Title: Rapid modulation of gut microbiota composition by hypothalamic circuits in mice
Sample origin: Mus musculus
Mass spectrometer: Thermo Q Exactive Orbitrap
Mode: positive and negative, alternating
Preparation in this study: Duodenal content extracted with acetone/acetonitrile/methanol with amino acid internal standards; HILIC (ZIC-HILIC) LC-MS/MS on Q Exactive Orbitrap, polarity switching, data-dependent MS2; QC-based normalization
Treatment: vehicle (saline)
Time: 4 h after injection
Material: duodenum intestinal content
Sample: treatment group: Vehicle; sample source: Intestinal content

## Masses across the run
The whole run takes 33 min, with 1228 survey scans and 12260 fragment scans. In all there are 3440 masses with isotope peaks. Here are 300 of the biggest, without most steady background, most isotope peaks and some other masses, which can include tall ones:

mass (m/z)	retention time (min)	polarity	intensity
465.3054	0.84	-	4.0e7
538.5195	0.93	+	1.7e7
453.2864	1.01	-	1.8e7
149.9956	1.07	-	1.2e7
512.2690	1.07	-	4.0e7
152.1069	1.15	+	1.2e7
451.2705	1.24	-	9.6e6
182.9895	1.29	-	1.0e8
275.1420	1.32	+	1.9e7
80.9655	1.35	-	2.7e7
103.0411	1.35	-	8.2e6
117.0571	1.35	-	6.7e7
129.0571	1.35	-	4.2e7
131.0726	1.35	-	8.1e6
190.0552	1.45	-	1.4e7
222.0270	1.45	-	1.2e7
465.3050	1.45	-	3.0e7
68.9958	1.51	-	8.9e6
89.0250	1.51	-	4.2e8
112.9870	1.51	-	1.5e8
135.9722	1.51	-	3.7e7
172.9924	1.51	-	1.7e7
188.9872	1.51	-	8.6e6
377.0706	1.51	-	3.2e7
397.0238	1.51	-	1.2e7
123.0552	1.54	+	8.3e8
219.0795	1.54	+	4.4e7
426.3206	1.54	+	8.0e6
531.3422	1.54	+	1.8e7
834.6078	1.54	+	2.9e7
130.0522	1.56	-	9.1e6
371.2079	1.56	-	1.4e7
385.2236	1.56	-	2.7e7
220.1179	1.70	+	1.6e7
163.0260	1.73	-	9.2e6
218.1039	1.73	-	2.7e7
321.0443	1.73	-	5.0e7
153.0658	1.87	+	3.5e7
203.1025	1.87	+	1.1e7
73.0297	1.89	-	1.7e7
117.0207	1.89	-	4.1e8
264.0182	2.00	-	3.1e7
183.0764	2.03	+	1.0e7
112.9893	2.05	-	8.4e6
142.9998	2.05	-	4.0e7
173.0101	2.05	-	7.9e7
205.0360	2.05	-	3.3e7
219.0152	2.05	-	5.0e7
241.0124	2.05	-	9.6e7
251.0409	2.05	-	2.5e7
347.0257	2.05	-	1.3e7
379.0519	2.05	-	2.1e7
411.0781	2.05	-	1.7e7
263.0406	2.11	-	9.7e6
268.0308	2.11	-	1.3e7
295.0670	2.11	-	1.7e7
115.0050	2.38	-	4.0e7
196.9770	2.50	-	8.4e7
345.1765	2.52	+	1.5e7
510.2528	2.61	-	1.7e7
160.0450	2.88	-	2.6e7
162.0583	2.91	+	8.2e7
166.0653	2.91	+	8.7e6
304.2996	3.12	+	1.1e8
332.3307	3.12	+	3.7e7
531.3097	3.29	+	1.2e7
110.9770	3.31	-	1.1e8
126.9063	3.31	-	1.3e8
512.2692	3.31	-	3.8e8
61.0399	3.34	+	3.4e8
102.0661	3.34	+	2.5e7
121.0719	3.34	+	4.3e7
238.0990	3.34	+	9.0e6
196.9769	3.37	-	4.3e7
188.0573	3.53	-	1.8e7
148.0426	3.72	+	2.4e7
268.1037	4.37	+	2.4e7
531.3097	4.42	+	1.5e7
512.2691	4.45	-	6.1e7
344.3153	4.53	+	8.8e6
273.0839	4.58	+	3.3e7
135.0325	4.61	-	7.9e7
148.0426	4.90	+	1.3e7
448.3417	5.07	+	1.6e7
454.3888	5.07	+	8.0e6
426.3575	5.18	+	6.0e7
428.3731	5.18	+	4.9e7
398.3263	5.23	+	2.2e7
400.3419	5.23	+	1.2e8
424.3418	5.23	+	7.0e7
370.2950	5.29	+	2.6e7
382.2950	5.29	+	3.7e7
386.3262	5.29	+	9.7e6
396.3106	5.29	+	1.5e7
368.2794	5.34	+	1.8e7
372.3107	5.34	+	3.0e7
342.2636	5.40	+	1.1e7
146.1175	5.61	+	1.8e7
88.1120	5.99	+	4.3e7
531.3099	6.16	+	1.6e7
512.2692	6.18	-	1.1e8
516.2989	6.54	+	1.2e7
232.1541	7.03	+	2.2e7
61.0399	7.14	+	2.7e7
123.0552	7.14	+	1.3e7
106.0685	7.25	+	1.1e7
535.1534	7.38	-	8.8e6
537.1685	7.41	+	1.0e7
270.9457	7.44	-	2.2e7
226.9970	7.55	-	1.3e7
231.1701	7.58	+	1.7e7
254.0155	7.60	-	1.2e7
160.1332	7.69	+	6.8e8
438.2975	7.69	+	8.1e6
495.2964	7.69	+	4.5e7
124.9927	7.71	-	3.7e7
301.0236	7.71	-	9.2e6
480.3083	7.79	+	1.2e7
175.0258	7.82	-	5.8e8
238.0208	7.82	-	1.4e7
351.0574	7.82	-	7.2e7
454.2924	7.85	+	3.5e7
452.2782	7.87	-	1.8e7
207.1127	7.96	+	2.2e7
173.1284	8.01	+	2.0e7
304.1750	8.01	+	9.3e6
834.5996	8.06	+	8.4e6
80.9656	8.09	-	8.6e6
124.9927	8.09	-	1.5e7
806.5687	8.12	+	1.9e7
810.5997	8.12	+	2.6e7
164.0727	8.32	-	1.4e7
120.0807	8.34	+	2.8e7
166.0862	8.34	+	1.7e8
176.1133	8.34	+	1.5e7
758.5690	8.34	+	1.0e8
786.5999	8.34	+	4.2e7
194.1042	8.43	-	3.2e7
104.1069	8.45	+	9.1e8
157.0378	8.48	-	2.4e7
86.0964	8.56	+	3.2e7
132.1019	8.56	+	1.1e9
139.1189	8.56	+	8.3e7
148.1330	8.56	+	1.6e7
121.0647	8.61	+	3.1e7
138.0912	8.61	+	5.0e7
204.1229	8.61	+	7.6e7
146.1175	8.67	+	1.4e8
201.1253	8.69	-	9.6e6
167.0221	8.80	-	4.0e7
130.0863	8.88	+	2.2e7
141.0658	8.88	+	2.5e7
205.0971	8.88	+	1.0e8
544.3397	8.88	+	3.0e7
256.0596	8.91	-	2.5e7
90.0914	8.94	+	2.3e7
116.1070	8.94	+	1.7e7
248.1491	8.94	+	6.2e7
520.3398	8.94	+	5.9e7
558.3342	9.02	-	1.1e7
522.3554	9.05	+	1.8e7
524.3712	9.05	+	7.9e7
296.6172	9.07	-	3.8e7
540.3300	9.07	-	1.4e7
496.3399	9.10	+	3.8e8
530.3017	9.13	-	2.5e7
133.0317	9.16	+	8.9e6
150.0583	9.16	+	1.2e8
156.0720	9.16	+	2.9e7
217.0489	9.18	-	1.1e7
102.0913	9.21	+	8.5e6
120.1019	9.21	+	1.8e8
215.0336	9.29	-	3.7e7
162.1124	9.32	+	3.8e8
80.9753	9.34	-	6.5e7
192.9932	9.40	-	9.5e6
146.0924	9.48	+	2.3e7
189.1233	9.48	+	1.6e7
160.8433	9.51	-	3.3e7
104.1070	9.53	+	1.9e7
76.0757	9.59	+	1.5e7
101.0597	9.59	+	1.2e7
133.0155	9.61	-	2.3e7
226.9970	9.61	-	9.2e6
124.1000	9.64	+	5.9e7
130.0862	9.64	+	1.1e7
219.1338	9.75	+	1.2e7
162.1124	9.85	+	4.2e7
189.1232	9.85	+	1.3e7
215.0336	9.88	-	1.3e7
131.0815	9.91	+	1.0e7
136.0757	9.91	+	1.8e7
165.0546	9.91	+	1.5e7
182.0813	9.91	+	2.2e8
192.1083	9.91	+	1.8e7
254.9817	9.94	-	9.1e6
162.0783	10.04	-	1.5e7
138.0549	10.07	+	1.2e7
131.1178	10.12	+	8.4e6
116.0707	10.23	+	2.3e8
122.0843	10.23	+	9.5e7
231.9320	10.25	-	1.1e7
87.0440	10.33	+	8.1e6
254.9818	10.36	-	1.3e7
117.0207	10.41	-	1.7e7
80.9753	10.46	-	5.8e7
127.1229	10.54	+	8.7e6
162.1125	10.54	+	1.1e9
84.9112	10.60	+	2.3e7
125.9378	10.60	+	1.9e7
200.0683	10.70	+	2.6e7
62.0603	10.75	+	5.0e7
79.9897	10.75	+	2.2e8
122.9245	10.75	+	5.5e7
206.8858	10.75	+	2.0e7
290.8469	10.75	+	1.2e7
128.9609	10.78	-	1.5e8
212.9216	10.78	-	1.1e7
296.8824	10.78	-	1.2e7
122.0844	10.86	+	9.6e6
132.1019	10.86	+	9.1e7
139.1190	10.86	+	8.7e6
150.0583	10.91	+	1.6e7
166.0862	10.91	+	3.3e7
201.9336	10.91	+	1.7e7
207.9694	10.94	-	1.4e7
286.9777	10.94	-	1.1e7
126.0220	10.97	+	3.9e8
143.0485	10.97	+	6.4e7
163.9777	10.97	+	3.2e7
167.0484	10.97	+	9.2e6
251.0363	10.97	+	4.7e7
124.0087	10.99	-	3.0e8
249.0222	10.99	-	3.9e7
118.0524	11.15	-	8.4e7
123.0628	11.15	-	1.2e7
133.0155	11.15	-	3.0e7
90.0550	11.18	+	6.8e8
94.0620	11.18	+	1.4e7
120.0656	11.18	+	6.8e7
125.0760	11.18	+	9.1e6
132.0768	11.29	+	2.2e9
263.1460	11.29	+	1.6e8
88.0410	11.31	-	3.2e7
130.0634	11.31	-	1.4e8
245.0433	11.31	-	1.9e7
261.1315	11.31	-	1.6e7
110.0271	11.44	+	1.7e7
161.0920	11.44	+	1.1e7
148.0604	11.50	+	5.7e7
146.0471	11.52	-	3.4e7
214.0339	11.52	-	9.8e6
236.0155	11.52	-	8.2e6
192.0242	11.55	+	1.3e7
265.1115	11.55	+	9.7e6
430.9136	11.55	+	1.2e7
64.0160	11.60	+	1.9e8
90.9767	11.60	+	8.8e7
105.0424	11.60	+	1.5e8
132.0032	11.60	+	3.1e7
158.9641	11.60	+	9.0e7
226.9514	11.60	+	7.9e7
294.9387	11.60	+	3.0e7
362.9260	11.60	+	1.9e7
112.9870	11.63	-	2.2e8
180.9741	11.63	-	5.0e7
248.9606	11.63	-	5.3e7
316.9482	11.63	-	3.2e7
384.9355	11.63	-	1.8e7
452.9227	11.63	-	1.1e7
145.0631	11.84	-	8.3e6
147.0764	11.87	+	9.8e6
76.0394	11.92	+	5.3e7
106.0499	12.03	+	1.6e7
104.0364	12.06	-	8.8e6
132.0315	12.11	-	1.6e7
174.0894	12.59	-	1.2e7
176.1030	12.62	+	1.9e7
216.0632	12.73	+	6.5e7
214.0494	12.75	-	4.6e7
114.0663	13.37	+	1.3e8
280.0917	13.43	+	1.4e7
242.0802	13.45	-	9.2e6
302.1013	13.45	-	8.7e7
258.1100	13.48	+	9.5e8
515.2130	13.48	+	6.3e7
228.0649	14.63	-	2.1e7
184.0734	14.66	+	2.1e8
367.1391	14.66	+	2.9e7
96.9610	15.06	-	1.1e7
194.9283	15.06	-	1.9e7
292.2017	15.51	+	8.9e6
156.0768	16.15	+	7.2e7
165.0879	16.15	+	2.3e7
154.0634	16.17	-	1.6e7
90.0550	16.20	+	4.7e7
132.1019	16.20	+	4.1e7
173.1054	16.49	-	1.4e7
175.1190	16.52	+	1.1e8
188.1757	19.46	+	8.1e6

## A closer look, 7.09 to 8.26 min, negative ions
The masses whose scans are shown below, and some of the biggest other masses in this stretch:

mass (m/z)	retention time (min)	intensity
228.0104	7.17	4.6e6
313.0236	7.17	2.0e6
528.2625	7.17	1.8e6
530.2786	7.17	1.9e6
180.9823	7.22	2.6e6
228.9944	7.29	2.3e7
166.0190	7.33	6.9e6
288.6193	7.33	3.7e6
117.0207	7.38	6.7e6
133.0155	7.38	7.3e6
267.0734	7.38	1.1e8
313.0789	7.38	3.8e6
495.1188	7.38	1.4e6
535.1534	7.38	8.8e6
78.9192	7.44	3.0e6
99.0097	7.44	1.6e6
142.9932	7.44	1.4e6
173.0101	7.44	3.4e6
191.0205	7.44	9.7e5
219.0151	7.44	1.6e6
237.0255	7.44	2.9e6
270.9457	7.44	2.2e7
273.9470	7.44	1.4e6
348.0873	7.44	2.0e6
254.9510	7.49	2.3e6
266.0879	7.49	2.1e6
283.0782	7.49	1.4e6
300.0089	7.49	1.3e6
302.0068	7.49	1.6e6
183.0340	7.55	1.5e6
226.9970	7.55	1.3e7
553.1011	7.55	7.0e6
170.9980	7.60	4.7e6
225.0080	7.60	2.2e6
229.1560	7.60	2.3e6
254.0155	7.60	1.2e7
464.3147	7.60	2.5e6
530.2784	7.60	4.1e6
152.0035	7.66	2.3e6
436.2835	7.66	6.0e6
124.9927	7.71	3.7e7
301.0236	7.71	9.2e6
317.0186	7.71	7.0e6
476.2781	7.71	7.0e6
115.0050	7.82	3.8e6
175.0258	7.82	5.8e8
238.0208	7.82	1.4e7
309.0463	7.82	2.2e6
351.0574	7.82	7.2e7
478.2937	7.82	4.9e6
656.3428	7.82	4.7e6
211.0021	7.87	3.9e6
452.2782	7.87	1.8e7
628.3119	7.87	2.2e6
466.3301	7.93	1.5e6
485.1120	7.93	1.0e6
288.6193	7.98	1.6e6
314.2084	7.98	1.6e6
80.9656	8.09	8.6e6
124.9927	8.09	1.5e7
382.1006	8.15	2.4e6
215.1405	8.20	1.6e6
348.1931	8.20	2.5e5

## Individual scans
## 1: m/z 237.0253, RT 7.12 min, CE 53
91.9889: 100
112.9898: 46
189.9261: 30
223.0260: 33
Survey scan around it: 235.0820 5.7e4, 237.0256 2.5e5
Ion formula probably C7H9O9-. Another ion of the same compound would help confirm this. Some main peaks are unassigned, so the spectrum may be mixed.

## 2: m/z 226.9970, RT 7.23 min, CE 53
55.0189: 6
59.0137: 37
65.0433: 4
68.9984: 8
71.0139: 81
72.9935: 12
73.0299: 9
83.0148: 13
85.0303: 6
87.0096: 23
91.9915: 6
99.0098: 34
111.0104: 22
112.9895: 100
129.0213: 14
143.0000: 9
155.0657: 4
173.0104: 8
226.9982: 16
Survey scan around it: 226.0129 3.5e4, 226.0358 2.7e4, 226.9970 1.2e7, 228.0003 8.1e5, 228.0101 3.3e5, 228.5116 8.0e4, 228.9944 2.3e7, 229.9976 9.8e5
Neutral losses: H3PO4 to 129.0213. Fragments with one fitting formula: 73.0299 C3H5O2-, 72.9935 C2HO3-, 71.0139 C3H3O2-, 59.0137 C2H3O2-, 55.0189 C3H3O-.

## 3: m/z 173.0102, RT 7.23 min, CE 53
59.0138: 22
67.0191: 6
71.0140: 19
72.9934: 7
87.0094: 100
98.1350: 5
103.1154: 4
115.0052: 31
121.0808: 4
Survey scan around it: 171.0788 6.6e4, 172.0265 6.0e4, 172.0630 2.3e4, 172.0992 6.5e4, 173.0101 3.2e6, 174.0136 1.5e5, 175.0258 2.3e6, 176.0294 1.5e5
Ion C6H5O6-, likely [M-H]- of C6H6O6; structure open. Estimated probability 0.87.
Structure candidates for C6H6O6 [M-H]-, most likely first: 0.23 Dehydroascorbic acid, O=C1OC(C(O)CO)C(=O)C1=O; 0.77 none of these
Peak formulas, by exact mass: 87.0094 = C3H3O3- loss of C3H2O3; 72.9934 = C2HO3-; 71.0140 = C3H3O2-; 67.0191 = C4H3O-; 59.0138 = C2H3O2-

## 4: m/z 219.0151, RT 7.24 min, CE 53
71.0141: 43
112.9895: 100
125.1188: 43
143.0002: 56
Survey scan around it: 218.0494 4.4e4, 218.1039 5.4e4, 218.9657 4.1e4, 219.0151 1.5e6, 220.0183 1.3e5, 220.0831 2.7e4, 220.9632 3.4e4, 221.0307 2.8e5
Ion formula probably C7H7O8-.

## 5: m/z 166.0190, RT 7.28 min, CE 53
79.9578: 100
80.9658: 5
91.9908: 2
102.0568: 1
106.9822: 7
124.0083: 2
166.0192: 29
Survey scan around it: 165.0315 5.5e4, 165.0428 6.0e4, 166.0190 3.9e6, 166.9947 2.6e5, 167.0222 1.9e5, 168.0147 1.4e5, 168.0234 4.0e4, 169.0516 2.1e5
Likely inorganic or metal-containing ion. Estimated probability 0.80.

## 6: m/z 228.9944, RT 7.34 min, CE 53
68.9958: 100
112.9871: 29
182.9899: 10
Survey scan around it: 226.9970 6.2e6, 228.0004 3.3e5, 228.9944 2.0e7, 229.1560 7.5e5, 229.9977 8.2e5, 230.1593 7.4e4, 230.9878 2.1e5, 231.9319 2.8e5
Ion formula probably C4H3F6O4-. Estimated probability 0.84.
Peak formulas, by exact mass: 68.9958 = CF3-

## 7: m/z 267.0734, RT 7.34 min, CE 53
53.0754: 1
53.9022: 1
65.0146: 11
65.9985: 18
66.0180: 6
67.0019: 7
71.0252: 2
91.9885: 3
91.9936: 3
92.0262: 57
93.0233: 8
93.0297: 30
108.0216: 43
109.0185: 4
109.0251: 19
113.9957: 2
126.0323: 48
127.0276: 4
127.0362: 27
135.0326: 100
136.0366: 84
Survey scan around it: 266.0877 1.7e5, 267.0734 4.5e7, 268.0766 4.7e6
Likely Inosine, O=c1nc[nH]c2c1ncn2C1OC(CO)C(O)C1O (C10H12N4O5, [M-H]-). Estimated probability 0.72. Likely class: Purine nucleosides.
Structure candidates for C10H12N4O5 [M-H]-, most likely first: 0.72 Inosine, O=c1nc[nH]c2c1ncn2C1OC(CO)C(O)C1O; 0.04 2-(hydroxymethyl)-5-(7H-purin-6-yloxy)oxolane-3,4-diol, OCC1OC(Oc2ncnc3nc[nH]c23)C(O)C1O; 0.24 none of these
Peak formulas, by exact mass: 135.0326 = C7H5NO2-•; 126.0323 = C6H6O3-•; 108.0216 = C6H4O2-•; 92.0262 = C4H2N3-; 65.9985 = C3NO-; 65.0146 = C3HN2-

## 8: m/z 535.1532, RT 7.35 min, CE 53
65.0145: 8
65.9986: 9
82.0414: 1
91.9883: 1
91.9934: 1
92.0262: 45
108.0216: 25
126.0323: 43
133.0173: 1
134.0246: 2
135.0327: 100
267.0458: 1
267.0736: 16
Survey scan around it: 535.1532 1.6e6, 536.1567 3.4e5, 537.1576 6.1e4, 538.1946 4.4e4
Elutes with scan 7, and the two masses fit one molecule, C10H12N4O5, as [M-H]- there and [2M-H]- here. That would make the ion C20H23N8O10-.
Peak formulas, by exact mass: 267.0736 = C10H11N4O5-; 135.0327 = C7H5NO2-•; 126.0323 = C6H6O3-•; 108.0216 = C6H4O2-•; 92.0262 = C4H2N3-; 65.9986 = C3NO-; 65.0145 = C3HN2-

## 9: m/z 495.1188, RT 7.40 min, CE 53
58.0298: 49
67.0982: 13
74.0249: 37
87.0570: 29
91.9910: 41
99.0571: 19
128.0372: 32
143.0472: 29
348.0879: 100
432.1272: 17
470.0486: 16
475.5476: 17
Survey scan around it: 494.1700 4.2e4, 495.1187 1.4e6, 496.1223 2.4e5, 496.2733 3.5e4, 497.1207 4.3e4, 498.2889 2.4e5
Fragments with one fitting formula: 74.0249 C2H4NO2-, 58.0298 C2H4NO-.

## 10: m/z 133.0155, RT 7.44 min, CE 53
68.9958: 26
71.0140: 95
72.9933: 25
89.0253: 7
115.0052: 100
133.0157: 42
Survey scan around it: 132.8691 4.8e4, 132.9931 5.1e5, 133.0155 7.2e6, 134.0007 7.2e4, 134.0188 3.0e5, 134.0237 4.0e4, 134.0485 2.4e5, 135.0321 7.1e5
Ion formula probably C5HN4O-. This scan alone may not settle the call. Some main peaks are unassigned, so the spectrum may be mixed.

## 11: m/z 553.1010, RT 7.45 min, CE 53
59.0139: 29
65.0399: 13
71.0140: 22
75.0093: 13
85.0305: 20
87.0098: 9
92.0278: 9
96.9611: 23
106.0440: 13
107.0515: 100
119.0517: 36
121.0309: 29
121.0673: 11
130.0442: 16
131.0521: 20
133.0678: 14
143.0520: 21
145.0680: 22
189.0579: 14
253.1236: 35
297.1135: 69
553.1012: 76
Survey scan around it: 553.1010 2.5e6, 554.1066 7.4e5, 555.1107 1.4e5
Ion C24H25O13S-, likely [M-H]- of C24H26O13S; structure open.

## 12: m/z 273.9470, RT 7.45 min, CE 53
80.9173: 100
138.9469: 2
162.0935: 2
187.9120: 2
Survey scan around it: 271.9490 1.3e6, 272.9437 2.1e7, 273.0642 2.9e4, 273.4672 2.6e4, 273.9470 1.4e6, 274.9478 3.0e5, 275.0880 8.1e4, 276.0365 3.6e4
Likely inorganic or metal-containing ion. Estimated probability 0.65.

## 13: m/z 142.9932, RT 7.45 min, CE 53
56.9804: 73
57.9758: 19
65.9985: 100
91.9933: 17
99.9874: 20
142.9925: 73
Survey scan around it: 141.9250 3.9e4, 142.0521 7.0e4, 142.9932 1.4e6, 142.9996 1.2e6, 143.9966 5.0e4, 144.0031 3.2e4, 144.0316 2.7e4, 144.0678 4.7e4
Ion C4H3N2O2S-, likely [M-H]- of C4H4N2O2S; structure open. Estimated probability 0.85.
Structure candidates for C4H4N2O2S [M-H]-, most likely first: 0.10 2-oxo-3H-1,3-thiazole-4-carboxamide, NC(=O)c1csc(=O)[nH]1; 0.04 6-sulfanyl-1H-pyrimidine-2,4-dione, O=c1cc(S)[nH]c(=O)[nH]1; 0.86 none of these
Peak formulas, by exact mass: 142.9925 = C4H3N2O2S- precursor; 65.9985 = C3NO- loss of CH3NOS; 57.9758 = CNS- loss of C3H3NO2; 56.9804 = C2HS- loss of C2H2N2O2

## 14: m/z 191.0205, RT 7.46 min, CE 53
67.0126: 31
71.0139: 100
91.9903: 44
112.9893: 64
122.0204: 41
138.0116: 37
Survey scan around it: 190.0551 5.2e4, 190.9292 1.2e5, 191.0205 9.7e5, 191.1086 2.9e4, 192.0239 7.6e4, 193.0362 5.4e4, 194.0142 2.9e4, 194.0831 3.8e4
Ion formula probably C6H7O7-. Another ion of the same compound would help confirm this.

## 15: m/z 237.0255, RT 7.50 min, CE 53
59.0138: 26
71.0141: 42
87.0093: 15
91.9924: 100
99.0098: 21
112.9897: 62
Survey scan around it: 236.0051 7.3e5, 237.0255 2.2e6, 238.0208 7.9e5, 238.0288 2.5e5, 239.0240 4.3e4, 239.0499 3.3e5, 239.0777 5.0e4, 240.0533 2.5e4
Ion formula probably C7H9O9-. Another ion of the same compound would help confirm this. Some main peaks are unassigned, so the spectrum may be mixed.

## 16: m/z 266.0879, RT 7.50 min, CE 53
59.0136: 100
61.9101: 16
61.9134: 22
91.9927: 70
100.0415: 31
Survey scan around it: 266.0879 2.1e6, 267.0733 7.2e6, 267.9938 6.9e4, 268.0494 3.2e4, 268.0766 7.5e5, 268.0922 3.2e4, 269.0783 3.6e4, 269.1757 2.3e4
The ion is C9H16NO8-. This scan alone may not settle the call.

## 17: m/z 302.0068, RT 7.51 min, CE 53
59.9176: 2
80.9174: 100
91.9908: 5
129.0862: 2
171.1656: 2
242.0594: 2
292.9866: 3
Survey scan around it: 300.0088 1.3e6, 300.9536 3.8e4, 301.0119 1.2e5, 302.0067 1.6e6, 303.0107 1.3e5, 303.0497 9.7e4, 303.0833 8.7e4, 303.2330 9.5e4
Likely inorganic or metal-containing ion. Estimated probability 0.65.

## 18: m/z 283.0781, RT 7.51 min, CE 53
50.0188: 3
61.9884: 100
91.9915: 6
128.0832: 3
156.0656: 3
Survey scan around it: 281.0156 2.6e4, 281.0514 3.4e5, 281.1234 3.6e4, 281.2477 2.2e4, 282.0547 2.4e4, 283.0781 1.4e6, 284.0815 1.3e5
Tentative formulas, best first: C8H15N2O9- 0.56.

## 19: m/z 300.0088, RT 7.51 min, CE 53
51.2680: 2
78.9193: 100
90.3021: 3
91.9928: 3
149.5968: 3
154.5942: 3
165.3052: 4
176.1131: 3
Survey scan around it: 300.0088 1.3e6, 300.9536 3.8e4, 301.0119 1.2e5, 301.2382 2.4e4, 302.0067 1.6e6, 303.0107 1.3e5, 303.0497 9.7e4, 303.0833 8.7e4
Ion formula probably C8H15BrNO6-. Estimated probability 0.88.
Peak formulas, by exact mass: 78.9193 = Br-

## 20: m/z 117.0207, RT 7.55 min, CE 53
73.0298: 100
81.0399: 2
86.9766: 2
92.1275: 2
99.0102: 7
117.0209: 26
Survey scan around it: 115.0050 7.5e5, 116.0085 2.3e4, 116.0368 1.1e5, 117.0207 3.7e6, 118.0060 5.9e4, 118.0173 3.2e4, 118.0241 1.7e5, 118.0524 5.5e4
Neutral losses: CO2 to 73.0298. Fragments with one fitting formula: 73.0298 C3H5O2-.

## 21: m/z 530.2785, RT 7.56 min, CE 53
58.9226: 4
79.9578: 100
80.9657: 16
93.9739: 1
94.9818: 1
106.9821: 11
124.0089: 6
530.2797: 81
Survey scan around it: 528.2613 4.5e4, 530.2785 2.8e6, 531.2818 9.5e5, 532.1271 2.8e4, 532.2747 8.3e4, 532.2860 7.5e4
Ion C26H44NO8S-, likely [M-H]- of C26H45NO8S; structure open. Estimated probability 0.83. Likely class: Steroids and steroid derivatives.
Peak formulas, by exact mass: 530.2797 = C26H44NO8S- precursor; 80.9657 = HO3S-

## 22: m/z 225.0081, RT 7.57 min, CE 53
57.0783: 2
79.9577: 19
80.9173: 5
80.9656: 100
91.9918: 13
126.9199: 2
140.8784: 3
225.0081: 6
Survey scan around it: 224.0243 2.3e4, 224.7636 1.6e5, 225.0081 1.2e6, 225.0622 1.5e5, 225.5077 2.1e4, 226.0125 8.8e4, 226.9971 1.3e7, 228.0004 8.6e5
Tentative formulas, best first: C7H5N4O3S- 0.22.

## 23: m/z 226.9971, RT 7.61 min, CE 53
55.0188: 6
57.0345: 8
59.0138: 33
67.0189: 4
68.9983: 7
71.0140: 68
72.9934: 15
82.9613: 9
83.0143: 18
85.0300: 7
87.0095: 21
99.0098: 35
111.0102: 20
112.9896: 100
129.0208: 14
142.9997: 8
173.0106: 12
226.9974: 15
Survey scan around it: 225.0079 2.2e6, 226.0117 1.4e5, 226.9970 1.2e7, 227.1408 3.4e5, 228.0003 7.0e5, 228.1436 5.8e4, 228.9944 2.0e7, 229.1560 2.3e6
Neutral losses: H3PO4 to 129.0208. Fragments with one fitting formula: 85.0300 C4H5O2-, 83.0143 C4H3O2-, 72.9934 C2HO3-, 71.0140 C3H3O2-, 59.0138 C2H3O2-, 57.0345 C3H5O-, 55.0188 C3H3O-.

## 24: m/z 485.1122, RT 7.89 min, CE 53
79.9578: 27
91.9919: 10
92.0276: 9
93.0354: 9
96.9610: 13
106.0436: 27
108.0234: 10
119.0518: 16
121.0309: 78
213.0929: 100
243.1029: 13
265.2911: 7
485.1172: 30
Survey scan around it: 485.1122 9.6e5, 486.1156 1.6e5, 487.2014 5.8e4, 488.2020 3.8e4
Tentative formulas, best first: C23H22FN4O3S2- 0.36.

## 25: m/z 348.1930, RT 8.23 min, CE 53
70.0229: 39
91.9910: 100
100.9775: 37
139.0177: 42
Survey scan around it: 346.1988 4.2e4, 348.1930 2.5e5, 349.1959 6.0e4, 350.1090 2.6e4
Ion formula probably C18H26N3O4-.

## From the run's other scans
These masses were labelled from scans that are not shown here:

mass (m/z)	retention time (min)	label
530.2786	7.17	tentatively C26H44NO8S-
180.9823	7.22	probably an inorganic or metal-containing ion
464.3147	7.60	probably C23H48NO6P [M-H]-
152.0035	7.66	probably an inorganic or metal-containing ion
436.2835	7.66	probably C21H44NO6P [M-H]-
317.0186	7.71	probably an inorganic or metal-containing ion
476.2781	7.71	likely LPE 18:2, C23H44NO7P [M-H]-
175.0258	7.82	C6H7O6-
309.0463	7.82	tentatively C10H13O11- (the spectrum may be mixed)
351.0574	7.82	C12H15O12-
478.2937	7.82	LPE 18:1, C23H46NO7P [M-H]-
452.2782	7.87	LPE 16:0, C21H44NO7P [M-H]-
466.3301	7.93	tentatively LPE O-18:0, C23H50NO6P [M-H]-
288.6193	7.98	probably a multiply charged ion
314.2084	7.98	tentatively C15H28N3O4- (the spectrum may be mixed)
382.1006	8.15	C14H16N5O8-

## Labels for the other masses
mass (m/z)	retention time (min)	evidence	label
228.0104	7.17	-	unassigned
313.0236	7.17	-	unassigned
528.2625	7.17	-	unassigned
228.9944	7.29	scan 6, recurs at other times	tentatively C4H3F6O4- (perhaps background, or a peak's tail)
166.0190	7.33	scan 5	probably an inorganic or metal-containing ion
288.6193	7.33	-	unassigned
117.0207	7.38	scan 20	unassigned
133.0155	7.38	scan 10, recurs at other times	tentatively C5HN4O- (the spectrum may be mixed) (perhaps background, or a peak's tail)
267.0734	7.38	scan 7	likely Inosine, C10H12N4O5 [M-H]-
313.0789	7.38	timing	probably [M+HCOO]- of the molecule that gives 267.0734 (likely Inosine)
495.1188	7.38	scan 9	unassigned
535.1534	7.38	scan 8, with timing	probably [2M-H]- of the molecule that gives 267.0734 (likely Inosine)
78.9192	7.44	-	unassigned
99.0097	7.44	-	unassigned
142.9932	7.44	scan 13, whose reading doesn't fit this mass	unassigned
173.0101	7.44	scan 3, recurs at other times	probably C6H6O6 [M-H]- (perhaps background, or a peak's tail)
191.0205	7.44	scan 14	tentatively C6H7O7-
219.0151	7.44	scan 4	tentatively C7H7O8-
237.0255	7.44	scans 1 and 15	tentatively C7H9O9- (the spectrum may be mixed)
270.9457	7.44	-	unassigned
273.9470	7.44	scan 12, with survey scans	probably an isotope peak of 270.9457
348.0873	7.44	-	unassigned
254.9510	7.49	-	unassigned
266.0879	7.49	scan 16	probably C9H16NO8-
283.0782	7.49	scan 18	unassigned
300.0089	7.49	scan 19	tentatively C8H15BrNO6-
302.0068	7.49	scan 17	probably an inorganic or metal-containing ion
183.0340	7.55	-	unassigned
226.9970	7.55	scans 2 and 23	unassigned
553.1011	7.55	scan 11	probably C24H26O13S [M-H]-
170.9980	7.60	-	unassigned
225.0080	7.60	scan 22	unassigned
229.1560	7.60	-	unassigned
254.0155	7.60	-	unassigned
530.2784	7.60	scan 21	probably C26H45NO8S [M-H]-
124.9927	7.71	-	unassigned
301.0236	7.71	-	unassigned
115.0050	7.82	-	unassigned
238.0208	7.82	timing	probably [M+NO3]- of the molecule that gives 175.0258 (C6H8O6)
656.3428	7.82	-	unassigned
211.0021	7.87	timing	probably [M+Cl]- of the molecule that gives 175.0258 (C6H8O6)
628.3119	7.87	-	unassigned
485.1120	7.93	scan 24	unassigned
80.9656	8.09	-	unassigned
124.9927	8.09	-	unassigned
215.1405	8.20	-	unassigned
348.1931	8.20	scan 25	tentatively C18H26N3O4-

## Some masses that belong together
- At 7.38 min, 3 masses probably come from one molecule, likely Inosine (C10H12N4O5): 267.0734 [M-H]-, 313.0789 [M+HCOO]- and 535.1534 [2M-H]-.
- At 7.82 min, 3 masses probably come from one molecule, C6H8O6: 175.0258 [M-H]-, 211.0021 [M+Cl]- and 238.0208 [M+NO3]-.